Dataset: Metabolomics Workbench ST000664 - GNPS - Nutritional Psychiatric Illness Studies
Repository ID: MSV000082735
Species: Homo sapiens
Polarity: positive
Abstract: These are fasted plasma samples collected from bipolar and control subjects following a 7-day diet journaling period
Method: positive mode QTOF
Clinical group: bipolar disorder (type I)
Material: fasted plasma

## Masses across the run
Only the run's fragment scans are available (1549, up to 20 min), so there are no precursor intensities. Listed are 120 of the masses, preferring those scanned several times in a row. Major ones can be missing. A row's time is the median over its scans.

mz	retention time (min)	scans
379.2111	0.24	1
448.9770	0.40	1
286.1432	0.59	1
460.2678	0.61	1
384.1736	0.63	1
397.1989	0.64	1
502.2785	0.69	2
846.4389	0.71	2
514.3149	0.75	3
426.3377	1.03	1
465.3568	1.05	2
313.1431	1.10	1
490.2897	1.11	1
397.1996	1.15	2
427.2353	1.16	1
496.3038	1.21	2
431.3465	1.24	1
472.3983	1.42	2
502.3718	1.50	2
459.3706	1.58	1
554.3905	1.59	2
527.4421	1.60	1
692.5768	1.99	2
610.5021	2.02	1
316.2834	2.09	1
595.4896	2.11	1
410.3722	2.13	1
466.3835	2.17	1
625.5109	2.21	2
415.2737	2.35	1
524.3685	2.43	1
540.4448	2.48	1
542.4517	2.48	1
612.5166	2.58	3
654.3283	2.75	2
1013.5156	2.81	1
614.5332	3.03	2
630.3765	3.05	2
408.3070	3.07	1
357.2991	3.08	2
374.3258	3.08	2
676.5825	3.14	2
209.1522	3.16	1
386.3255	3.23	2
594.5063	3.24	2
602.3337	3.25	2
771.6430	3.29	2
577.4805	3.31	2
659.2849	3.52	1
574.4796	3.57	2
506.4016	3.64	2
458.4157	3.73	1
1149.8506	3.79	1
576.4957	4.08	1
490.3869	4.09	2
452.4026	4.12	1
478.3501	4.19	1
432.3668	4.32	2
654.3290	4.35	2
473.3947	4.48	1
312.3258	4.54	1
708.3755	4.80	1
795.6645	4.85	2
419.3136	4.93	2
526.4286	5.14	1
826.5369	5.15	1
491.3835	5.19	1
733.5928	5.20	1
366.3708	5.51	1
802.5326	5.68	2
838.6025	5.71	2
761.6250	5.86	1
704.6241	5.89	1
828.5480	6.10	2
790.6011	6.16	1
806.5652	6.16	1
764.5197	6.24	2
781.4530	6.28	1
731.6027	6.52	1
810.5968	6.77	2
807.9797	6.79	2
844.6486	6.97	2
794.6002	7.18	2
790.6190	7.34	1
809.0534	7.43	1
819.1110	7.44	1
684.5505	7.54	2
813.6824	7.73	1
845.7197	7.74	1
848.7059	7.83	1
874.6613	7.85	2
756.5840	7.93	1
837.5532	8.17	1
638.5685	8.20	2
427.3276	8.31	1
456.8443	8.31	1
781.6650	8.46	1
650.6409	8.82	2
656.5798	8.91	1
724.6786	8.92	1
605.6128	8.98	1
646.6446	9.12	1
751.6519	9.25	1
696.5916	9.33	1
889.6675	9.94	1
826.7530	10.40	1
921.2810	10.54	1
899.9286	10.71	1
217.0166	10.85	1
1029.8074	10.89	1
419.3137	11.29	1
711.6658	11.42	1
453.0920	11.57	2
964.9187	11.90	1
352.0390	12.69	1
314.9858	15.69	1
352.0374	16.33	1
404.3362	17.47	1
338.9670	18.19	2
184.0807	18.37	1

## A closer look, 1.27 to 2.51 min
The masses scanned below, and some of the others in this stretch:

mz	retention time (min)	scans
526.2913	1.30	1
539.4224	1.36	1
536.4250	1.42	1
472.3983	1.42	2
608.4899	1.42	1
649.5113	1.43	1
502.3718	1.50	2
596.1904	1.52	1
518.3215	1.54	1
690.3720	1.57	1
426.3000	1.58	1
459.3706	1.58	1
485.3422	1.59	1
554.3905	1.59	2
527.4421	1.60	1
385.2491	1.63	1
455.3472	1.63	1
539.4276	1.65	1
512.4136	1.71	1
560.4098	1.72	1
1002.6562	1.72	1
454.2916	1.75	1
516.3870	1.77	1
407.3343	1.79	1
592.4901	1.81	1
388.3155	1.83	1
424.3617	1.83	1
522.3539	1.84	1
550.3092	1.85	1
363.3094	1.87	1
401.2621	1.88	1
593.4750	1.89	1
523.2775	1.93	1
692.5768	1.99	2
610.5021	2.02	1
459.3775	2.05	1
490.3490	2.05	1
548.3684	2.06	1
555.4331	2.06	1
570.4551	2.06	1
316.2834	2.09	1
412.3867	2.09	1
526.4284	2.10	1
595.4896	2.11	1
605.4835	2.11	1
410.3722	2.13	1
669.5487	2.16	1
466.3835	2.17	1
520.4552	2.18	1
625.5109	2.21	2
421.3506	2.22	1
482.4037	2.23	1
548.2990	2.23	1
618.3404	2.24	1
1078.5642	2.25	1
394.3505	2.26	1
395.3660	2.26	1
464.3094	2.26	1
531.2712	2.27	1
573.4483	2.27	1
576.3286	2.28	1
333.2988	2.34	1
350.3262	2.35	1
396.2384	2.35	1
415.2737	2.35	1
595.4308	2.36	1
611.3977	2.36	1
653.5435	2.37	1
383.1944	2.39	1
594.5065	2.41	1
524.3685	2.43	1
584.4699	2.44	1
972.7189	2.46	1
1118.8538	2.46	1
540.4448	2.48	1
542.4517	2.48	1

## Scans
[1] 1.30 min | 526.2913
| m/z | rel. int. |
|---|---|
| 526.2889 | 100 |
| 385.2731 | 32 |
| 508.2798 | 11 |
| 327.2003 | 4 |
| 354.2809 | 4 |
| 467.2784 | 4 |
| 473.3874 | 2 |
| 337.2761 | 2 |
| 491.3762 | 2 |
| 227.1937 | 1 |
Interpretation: LPE 22:6, C27H44NO7P, [M+H]+; lysophosphatidylethanolamine by its class-specific fragments. Double-bond position and branching are not determined.
Peak formulas, by exact mass:
m/z 327.2003 C24H25N+•
m/z 354.2809 C24H36NO+
m/z 385.2731 C25H37O3+
m/z 467.2784 C25H42NO5P+•
m/z 508.2798 C27H43NO6P+
m/z 526.2889 C27H45NO7P+ (precursor)

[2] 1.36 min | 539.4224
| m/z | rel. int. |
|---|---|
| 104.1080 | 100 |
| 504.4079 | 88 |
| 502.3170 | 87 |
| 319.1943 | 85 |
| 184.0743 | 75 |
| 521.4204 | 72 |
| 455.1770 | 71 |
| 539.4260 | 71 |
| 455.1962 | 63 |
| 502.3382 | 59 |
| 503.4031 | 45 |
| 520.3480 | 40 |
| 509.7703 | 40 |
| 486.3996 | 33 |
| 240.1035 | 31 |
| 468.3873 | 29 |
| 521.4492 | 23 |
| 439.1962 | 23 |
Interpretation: Losses from the precursor: 2 H2O to 503.4031. By mass alone: 104.1080 C5H14NO+. Possible markers: 104.1080 (choline). No formula scored well. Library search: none.

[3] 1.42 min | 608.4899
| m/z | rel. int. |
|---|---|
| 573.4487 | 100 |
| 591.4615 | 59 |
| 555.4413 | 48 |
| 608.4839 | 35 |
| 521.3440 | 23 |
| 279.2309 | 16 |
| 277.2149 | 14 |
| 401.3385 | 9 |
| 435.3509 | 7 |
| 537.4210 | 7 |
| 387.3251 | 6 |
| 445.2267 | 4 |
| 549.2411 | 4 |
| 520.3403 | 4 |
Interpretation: Ion C36H66NO6+, likely [M+NH4]+ of C36H62O6; structure open. Confidence 0.83.
Peak formulas, by exact mass:
m/z 277.2149 C18H29O2+
m/z 279.2309 C18H31O2+
m/z 387.3251 C26H43O2+
m/z 401.3385 C27H45O2+
m/z 555.4413 C36H59O4+
m/z 573.4487 C36H61O5+
m/z 591.4615 C36H63O6+
m/z 608.4839 C36H66NO6+ (precursor)

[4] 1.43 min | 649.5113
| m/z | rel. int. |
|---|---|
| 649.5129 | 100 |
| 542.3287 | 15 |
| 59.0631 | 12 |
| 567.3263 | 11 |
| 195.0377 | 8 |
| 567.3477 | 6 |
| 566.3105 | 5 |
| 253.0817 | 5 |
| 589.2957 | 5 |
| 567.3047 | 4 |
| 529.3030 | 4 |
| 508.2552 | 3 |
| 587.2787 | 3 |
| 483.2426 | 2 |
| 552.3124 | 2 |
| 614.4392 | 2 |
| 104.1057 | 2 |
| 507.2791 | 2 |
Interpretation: Composition C38H69N2O6+; not identified further. Another ion of the same compound would help confirm this.

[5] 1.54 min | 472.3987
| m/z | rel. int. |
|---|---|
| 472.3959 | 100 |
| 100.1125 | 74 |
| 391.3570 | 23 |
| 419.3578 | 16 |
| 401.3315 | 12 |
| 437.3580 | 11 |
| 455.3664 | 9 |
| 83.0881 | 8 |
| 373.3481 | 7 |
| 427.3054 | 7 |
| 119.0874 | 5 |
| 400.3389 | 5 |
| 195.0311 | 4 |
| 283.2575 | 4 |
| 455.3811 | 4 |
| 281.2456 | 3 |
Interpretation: Tentative composition C27H54NO5+. Confidence 0.56.
Peak formulas, by exact mass:
m/z 100.1125 C6H14N+
m/z 281.2456 C18H33O2+
m/z 373.3481 C26H45O+
m/z 391.3570 C26H47O2+
m/z 472.3959 C27H54NO5+ (precursor)

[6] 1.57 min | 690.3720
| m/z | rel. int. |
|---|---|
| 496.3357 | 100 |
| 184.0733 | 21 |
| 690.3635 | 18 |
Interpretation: Ranked ion formulas (unconfirmed): C30H62NO12P2+ 0.18. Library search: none.

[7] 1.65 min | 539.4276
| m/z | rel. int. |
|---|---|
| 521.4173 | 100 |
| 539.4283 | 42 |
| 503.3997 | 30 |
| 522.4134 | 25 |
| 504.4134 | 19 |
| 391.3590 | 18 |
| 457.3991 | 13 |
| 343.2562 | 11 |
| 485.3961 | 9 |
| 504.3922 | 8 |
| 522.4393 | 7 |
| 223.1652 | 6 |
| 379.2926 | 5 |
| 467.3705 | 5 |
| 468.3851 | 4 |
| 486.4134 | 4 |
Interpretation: Tentative composition C32H59O6+. A better scan would help confirm this. Confidence 0.75.
Peak formulas, by exact mass:
m/z 391.3590 C26H47O2+
m/z 467.3705 C28H51O5+
m/z 485.3961 C32H53O3+
m/z 521.4173 C32H57O5+
m/z 539.4283 C32H59O6+ (precursor)

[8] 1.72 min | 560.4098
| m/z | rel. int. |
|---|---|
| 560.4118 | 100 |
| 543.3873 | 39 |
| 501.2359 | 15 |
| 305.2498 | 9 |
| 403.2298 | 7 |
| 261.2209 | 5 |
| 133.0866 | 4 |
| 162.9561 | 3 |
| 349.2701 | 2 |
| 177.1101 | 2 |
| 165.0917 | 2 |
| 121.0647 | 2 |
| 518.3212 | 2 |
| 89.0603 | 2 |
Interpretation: Ion C30H58NO8+, likely [M+NH4]+ of C30H54O8; structure open. Confidence 0.94.
Peak formulas, by exact mass:
m/z 121.0647 C8H9O+
m/z 165.0917 C10H13O2+
m/z 261.2209 C18H29O+
m/z 305.2498 C20H33O2+
m/z 403.2298 C20H35O8+
m/z 543.3873 C30H55O8+
m/z 560.4118 C30H58NO8+ (precursor)
Ranked candidates for C30H54O8 [M+NH4]+:
CCCCCCCCCCc1ccc(OCCOCCOCCOCCOCCOCCOCCO)cc1 (in silico) (11%)
CCCCCCCC(C)(C)c1ccc(OCCOCCOCCOCCOCCOCCOCCO)cc1 (in silico) (4%)
none of these (85%)

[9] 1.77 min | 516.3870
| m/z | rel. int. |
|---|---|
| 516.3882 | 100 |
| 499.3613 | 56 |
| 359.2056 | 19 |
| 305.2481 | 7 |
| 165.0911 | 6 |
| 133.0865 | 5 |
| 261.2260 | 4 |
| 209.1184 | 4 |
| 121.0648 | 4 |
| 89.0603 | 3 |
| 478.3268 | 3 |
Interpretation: Ion C28H54NO7+, likely [M+NH4]+ of C28H50O7; structure open. Confidence 0.94.
Peak formulas, by exact mass:
m/z 121.0648 C8H9O+
m/z 165.0911 C10H13O2+
m/z 209.1184 C12H17O3+
m/z 359.2056 C18H31O7+
m/z 499.3613 C28H51O7+
m/z 516.3882 C28H54NO7+ (precursor)
Ranked candidates for C28H50O7 [M+NH4]+:
CCCCCCCCCCc1ccc(OCCOCCOCCOCCOCCOCCO)cc1 (8%)
CCCCCCCC(C)(C)c1ccc(OCCOCCOCCOCCOCCOCCO)cc1 (in silico) (3%)
none of these (89%)

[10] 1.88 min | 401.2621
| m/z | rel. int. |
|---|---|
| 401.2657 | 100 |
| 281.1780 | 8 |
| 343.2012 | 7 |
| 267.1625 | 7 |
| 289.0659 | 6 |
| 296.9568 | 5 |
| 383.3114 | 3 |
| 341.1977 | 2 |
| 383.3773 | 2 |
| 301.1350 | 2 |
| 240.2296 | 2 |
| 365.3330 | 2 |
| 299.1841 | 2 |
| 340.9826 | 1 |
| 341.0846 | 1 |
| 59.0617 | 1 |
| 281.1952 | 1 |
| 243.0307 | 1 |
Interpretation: Ranked ion formulas (unconfirmed): C20H37N2O6+ 0.10. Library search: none.

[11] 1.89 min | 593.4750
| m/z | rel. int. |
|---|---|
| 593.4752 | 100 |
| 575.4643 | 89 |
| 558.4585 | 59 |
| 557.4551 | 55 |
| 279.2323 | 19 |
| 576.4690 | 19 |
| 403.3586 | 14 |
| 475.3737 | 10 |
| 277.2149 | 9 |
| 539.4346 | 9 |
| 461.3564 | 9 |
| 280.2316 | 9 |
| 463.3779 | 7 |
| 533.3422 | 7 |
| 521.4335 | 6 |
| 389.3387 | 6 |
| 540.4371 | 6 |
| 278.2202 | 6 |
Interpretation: Composition C36H65O6+; not identified further. Confidence 0.96.
Peak formulas, by exact mass:
m/z 277.2149 C18H29O2+
m/z 279.2323 C18H31O2+
m/z 389.3387 C26H45O2+
m/z 403.3586 C27H47O2+
m/z 463.3779 C29H51O4+
m/z 521.4335 C36H57O2+
m/z 539.4346 C32H59O6+
m/z 557.4551 C36H61O4+
m/z 575.4643 C36H63O5+
m/z 593.4752 C36H65O6+ (precursor)

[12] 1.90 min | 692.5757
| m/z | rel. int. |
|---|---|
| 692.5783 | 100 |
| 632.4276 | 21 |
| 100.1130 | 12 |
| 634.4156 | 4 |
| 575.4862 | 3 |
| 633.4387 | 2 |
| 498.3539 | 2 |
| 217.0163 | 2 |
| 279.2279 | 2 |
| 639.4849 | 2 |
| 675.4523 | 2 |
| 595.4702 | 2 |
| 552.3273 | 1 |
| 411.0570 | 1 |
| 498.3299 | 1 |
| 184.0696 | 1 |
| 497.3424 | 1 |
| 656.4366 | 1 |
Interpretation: By mass alone: 100.1130 C6H14N+. No formula scored well. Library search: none.

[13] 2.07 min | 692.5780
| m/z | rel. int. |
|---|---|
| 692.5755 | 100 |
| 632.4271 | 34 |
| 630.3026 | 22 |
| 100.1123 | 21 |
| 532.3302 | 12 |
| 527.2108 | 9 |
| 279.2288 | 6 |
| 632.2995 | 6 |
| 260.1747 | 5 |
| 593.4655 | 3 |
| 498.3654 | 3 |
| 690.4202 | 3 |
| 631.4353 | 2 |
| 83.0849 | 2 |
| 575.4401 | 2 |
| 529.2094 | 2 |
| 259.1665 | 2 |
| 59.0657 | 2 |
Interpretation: By mass alone: 100.1123 C6H14N+, 83.0849 C6H11+. No formula scored well. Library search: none.

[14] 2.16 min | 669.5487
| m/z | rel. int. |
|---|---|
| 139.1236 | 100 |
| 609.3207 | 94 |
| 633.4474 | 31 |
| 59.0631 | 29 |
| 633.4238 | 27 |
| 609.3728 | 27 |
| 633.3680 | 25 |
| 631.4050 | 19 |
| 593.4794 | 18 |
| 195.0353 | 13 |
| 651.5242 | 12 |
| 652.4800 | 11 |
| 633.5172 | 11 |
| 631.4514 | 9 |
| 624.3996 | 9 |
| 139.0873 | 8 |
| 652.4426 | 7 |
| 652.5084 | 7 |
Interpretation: By mass alone: 139.1236 C8H15N2+, 139.0873 C7H11N2O+. No formula scored well. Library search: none.

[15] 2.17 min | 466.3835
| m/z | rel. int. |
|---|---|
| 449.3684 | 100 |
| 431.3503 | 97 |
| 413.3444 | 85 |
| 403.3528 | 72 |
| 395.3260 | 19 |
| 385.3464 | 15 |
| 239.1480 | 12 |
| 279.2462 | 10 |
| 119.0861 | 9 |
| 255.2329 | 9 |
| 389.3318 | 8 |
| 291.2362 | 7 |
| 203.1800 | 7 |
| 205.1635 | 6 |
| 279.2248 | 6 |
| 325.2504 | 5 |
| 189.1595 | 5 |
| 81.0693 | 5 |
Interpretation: Tentative composition C28H52NO4+. The call may need more than this one scan.

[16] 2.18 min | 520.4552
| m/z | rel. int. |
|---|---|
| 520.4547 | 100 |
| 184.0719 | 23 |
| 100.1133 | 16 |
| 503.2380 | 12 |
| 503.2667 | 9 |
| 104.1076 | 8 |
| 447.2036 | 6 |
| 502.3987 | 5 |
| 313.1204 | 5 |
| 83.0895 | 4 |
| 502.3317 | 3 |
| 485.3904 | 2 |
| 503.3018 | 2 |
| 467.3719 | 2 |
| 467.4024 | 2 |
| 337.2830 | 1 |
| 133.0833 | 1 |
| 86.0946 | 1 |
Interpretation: By mass alone: 104.1076 C5H14NO+, 100.1133 C6H14N+. Possible markers: 104.1076 (choline). No formula scored well. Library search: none.

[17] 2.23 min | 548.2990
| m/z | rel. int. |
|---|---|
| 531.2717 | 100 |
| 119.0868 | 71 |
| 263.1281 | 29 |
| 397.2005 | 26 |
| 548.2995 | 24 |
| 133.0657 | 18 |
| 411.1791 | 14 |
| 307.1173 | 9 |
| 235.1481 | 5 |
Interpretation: Ion C33H42NO6+, likely [M+NH4]+ of C33H38O6; structure open. Confidence 0.90.
Peak formulas, by exact mass:
m/z 119.0868 C9H11+
m/z 133.0657 C9H9O+
m/z 235.1481 C18H19+
m/z 263.1281 C15H19O4+
m/z 307.1173 C16H19O6+
m/z 397.2005 C24H29O5+
m/z 411.1791 C24H27O6+
m/z 531.2717 C33H39O6+
m/z 548.2995 C33H42NO6+ (precursor)

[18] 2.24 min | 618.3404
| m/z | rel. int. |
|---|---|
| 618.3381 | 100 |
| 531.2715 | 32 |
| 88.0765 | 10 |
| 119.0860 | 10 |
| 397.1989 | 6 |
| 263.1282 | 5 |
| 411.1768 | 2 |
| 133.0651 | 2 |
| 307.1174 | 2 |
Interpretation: By mass alone: 119.0860 C9H11+, 88.0765 C4H10NO+. Ranked ion formulas (unconfirmed): C30H53NO10P+ 0.10. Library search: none.

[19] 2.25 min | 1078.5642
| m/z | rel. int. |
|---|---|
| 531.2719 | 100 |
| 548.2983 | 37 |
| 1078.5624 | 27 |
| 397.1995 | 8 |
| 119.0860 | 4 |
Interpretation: Appears at about the same time as scan 17, and the two masses fit one molecule, C33H38O6, as [M+NH4]+ there and [2M+NH4]+ here. That would make the ion C66H80NO12+.

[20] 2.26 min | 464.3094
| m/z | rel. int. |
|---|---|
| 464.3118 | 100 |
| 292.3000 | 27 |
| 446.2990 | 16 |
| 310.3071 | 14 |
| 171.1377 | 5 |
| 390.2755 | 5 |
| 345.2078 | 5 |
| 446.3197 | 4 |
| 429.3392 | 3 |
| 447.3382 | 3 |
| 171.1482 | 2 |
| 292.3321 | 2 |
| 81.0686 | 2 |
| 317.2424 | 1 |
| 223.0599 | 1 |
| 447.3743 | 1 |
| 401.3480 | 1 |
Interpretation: A weak lead: LPE O-18:2, C23H46NO6P, [M+H]+. A better scan would help confirm this. Confidence 0.56.
Peak formulas, by exact mass:
m/z 171.1377 C10H19O2+
m/z 292.3000 C20H38N+
m/z 390.2755 C20H41NO4P+
m/z 464.3118 C23H47NO6P+ (precursor)

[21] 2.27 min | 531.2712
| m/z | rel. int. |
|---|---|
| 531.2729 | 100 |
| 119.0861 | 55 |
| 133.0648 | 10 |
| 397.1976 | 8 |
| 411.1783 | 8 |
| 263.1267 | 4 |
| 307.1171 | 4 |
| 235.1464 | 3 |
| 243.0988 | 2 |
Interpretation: Comes out with scan 17, and together they fit one molecule, C33H38O6, as [M+NH4]+ there and [M+H]+ here. That would make the ion C33H39O6+.
Peak formulas, by exact mass:
m/z 119.0861 C9H11+
m/z 133.0648 C9H9O+
m/z 235.1464 C18H19+
m/z 263.1267 C15H19O4+
m/z 307.1171 C16H19O6+
m/z 397.1976 C31H25+
m/z 411.1783 C24H27O6+
m/z 531.2729 C33H39O6+ (precursor)

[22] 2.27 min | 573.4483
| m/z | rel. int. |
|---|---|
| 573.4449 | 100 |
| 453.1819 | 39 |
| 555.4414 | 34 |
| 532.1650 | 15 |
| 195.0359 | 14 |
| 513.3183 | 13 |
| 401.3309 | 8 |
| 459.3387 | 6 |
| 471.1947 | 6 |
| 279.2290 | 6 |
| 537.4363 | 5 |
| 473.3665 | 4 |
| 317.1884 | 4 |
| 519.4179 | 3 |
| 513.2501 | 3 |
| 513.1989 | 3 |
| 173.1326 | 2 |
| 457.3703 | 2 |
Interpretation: Losses from the precursor: H2O to 555.4414. By mass alone: 173.1326 C13H17+. No formula scored well. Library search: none.

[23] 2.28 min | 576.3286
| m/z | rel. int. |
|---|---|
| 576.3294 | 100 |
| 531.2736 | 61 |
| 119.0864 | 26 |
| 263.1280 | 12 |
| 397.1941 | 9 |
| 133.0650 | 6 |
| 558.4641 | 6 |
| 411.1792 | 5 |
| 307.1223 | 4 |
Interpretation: Losses from the precursor: C2H7N to 531.2736. By mass alone: 119.0864 C9H11+. No formula scored well. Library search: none.

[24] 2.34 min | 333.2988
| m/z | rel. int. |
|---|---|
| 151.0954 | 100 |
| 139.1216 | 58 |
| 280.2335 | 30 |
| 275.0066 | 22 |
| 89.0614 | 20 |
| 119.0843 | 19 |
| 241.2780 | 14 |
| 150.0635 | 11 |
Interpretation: Tentative composition C19H41O4+.

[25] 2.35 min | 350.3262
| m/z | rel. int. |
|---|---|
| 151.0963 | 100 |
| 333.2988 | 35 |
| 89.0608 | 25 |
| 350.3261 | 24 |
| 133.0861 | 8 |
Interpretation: Tentatively 2-[2-(2-tridecoxyethoxy)ethoxy]ethanol, CCCCCCCCCCCCCOCCOCCOCCO or a related isomer (C19H40O4, [M+NH4]+). Confidence 0.51. Likely class: Organooxygen compounds.
Peak formulas, by exact mass:
m/z 151.0963 C6H15O4+
m/z 333.2988 C19H41O4+
m/z 350.3261 C19H44NO4+ (precursor)

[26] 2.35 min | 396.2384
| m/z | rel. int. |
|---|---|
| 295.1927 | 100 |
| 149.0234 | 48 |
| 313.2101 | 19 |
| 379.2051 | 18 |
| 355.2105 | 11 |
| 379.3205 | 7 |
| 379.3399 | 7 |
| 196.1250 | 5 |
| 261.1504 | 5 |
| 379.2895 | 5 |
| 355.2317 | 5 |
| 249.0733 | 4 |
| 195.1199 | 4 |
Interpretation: Ranked ion formulas (unconfirmed): C18H38NO6S+ 0.10. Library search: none.

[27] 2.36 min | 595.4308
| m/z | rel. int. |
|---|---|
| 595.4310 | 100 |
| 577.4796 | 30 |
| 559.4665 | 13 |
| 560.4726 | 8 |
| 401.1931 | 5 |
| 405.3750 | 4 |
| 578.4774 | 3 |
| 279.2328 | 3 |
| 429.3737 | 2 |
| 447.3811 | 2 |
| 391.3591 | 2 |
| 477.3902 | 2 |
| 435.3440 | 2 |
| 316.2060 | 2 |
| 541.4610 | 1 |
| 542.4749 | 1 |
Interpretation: Tentative composition C36H60NaO5+. Another ion of the same compound would help confirm this.

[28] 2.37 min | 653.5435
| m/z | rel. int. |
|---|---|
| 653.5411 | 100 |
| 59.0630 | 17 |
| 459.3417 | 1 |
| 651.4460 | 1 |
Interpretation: Tentative composition C38H73N2O6+. Another ion of the same compound would help confirm this.

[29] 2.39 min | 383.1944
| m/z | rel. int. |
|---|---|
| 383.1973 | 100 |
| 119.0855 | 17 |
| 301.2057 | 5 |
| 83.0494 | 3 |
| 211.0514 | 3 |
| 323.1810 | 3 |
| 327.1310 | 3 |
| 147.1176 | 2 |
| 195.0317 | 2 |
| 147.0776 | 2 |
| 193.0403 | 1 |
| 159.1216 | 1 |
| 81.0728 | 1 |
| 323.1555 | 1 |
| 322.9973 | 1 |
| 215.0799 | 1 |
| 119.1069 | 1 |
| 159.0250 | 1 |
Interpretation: By mass alone: 147.1176 C11H15+, 119.1069 C6H15O2+, 119.0855 C9H11+. Ranked ion formulas (unconfirmed): C22H27N2O4+ 0.46. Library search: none.

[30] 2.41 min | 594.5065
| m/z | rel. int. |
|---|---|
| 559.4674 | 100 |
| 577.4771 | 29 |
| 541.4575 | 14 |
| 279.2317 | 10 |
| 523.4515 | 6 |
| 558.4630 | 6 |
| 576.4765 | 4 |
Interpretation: Tentative composition C36H68NO5+. Another ion of the same compound would help confirm this.

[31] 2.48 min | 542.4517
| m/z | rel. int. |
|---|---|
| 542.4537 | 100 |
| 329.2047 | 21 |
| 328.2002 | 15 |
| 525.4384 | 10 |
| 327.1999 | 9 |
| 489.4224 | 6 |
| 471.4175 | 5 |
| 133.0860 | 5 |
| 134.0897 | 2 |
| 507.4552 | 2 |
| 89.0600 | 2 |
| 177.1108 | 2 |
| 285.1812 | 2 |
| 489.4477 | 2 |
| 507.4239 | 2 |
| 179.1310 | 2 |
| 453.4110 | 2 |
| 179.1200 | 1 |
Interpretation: Tentative composition C28H62NO8+. What was isolated is the M+2 isotope of that ion.

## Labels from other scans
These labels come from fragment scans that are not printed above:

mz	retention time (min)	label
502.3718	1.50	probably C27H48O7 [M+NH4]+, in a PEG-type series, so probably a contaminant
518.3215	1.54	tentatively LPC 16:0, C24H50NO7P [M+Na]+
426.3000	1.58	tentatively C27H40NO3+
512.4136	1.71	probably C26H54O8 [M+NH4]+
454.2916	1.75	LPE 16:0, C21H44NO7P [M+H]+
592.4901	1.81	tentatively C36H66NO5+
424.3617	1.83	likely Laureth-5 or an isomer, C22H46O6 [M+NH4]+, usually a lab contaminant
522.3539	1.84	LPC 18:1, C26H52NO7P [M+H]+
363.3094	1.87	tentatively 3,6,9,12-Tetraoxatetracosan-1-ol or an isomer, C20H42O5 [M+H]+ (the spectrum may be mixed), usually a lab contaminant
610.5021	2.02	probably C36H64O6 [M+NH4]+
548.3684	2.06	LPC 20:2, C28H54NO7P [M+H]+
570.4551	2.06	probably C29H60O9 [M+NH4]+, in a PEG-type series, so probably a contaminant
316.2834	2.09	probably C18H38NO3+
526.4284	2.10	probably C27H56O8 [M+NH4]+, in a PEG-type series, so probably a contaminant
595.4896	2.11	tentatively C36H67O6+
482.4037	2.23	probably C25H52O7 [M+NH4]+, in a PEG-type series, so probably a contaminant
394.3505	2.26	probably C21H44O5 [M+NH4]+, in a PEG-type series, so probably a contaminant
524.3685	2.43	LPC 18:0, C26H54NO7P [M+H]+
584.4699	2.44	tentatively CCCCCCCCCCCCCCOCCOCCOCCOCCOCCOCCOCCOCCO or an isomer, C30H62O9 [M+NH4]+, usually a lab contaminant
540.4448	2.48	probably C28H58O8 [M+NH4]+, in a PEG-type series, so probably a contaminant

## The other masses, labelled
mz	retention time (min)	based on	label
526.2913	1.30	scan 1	LPE 22:6, C27H44NO7P [M+H]+
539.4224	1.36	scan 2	no label
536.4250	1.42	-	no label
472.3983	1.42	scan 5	tentatively C27H54NO5+
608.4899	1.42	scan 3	probably C36H62O6 [M+NH4]+
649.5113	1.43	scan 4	probably C38H69N2O6+
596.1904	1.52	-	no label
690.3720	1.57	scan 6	no label
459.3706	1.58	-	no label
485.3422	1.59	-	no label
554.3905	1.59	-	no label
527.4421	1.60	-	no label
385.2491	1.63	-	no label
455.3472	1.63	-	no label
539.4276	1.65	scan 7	tentatively C32H59O6+
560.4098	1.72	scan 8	probably C30H54O8 [M+NH4]+
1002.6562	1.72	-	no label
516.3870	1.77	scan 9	probably C28H50O7 [M+NH4]+
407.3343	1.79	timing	probably [M+H]+ of the molecule that gives 424.3617 (likely Laureth-5 or an isomer), usually a lab contaminant
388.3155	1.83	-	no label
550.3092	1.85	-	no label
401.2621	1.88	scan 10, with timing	probably [M+K]+ of the molecule that gives 363.3094 (tentatively 3,6,9,12-Tetraoxatetracosan-1-ol or an isomer), usually a lab contaminant
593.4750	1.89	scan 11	C36H65O6+
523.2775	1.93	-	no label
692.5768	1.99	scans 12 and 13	no label
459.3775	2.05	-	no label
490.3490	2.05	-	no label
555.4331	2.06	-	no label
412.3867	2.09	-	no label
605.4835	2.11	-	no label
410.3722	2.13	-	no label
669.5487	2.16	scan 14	no label
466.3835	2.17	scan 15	tentatively C28H52NO4+
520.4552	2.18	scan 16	no label
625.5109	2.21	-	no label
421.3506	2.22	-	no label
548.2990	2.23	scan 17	probably C33H38O6 [M+NH4]+
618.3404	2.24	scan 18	no label
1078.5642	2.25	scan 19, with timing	probably [2M+NH4]+ of the molecule that gives 548.2990 (C33H38O6)
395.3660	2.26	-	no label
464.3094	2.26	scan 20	tentatively LPE O-18:2, C23H46NO6P [M+H]+
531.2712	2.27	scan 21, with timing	probably [M+H]+ of the molecule that gives 548.2990 (C33H38O6)
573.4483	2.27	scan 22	no label
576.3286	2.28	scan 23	no label
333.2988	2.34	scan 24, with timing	probably [M+H]+ of the molecule that gives 350.3262 (tentatively 2-[2-(2-tridecoxyethoxy)ethoxy]ethanol or an isomer), usually a lab contaminant
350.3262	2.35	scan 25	tentatively 2-[2-(2-tridecoxyethoxy)ethoxy]ethanol or an isomer, C19H40O4 [M+NH4]+, usually a lab contaminant
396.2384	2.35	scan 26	no label
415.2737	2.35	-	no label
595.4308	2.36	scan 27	tentatively C36H60NaO5+
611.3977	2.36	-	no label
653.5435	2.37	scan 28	tentatively C38H73N2O6+
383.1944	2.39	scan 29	no label
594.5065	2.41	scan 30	tentatively C36H68NO5+
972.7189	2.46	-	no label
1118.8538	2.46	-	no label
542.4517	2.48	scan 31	perhaps an isotope peak of C28H62NO8+

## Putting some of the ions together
- At 1.83 min, 2 masses probably come from one molecule, likely Laureth-5 or an isomer (C22H46O6), usually a lab contaminant: 424.3617 [M+NH4]+ and 407.3343 [M+H]+.
- At 1.87 min, 2 masses probably come from one molecule, tentatively 3,6,9,12-Tetraoxatetracosan-1-ol or an isomer (C20H42O5), usually a lab contaminant: 363.3094 [M+H]+ and 401.2621 [M+K]+.
- At 2.23 min, 3 masses probably come from one molecule, C33H38O6: 548.2990 [M+NH4]+, 531.2712 [M+H]+ and 1078.5642 [2M+NH4]+.
- At 2.35 min, 2 masses probably come from one molecule, tentatively 2-[2-(2-tridecoxyethoxy)ethoxy]ethanol or an isomer (C19H40O4), usually a lab contaminant: 350.3262 [M+NH4]+ and 333.2988 [M+H]+.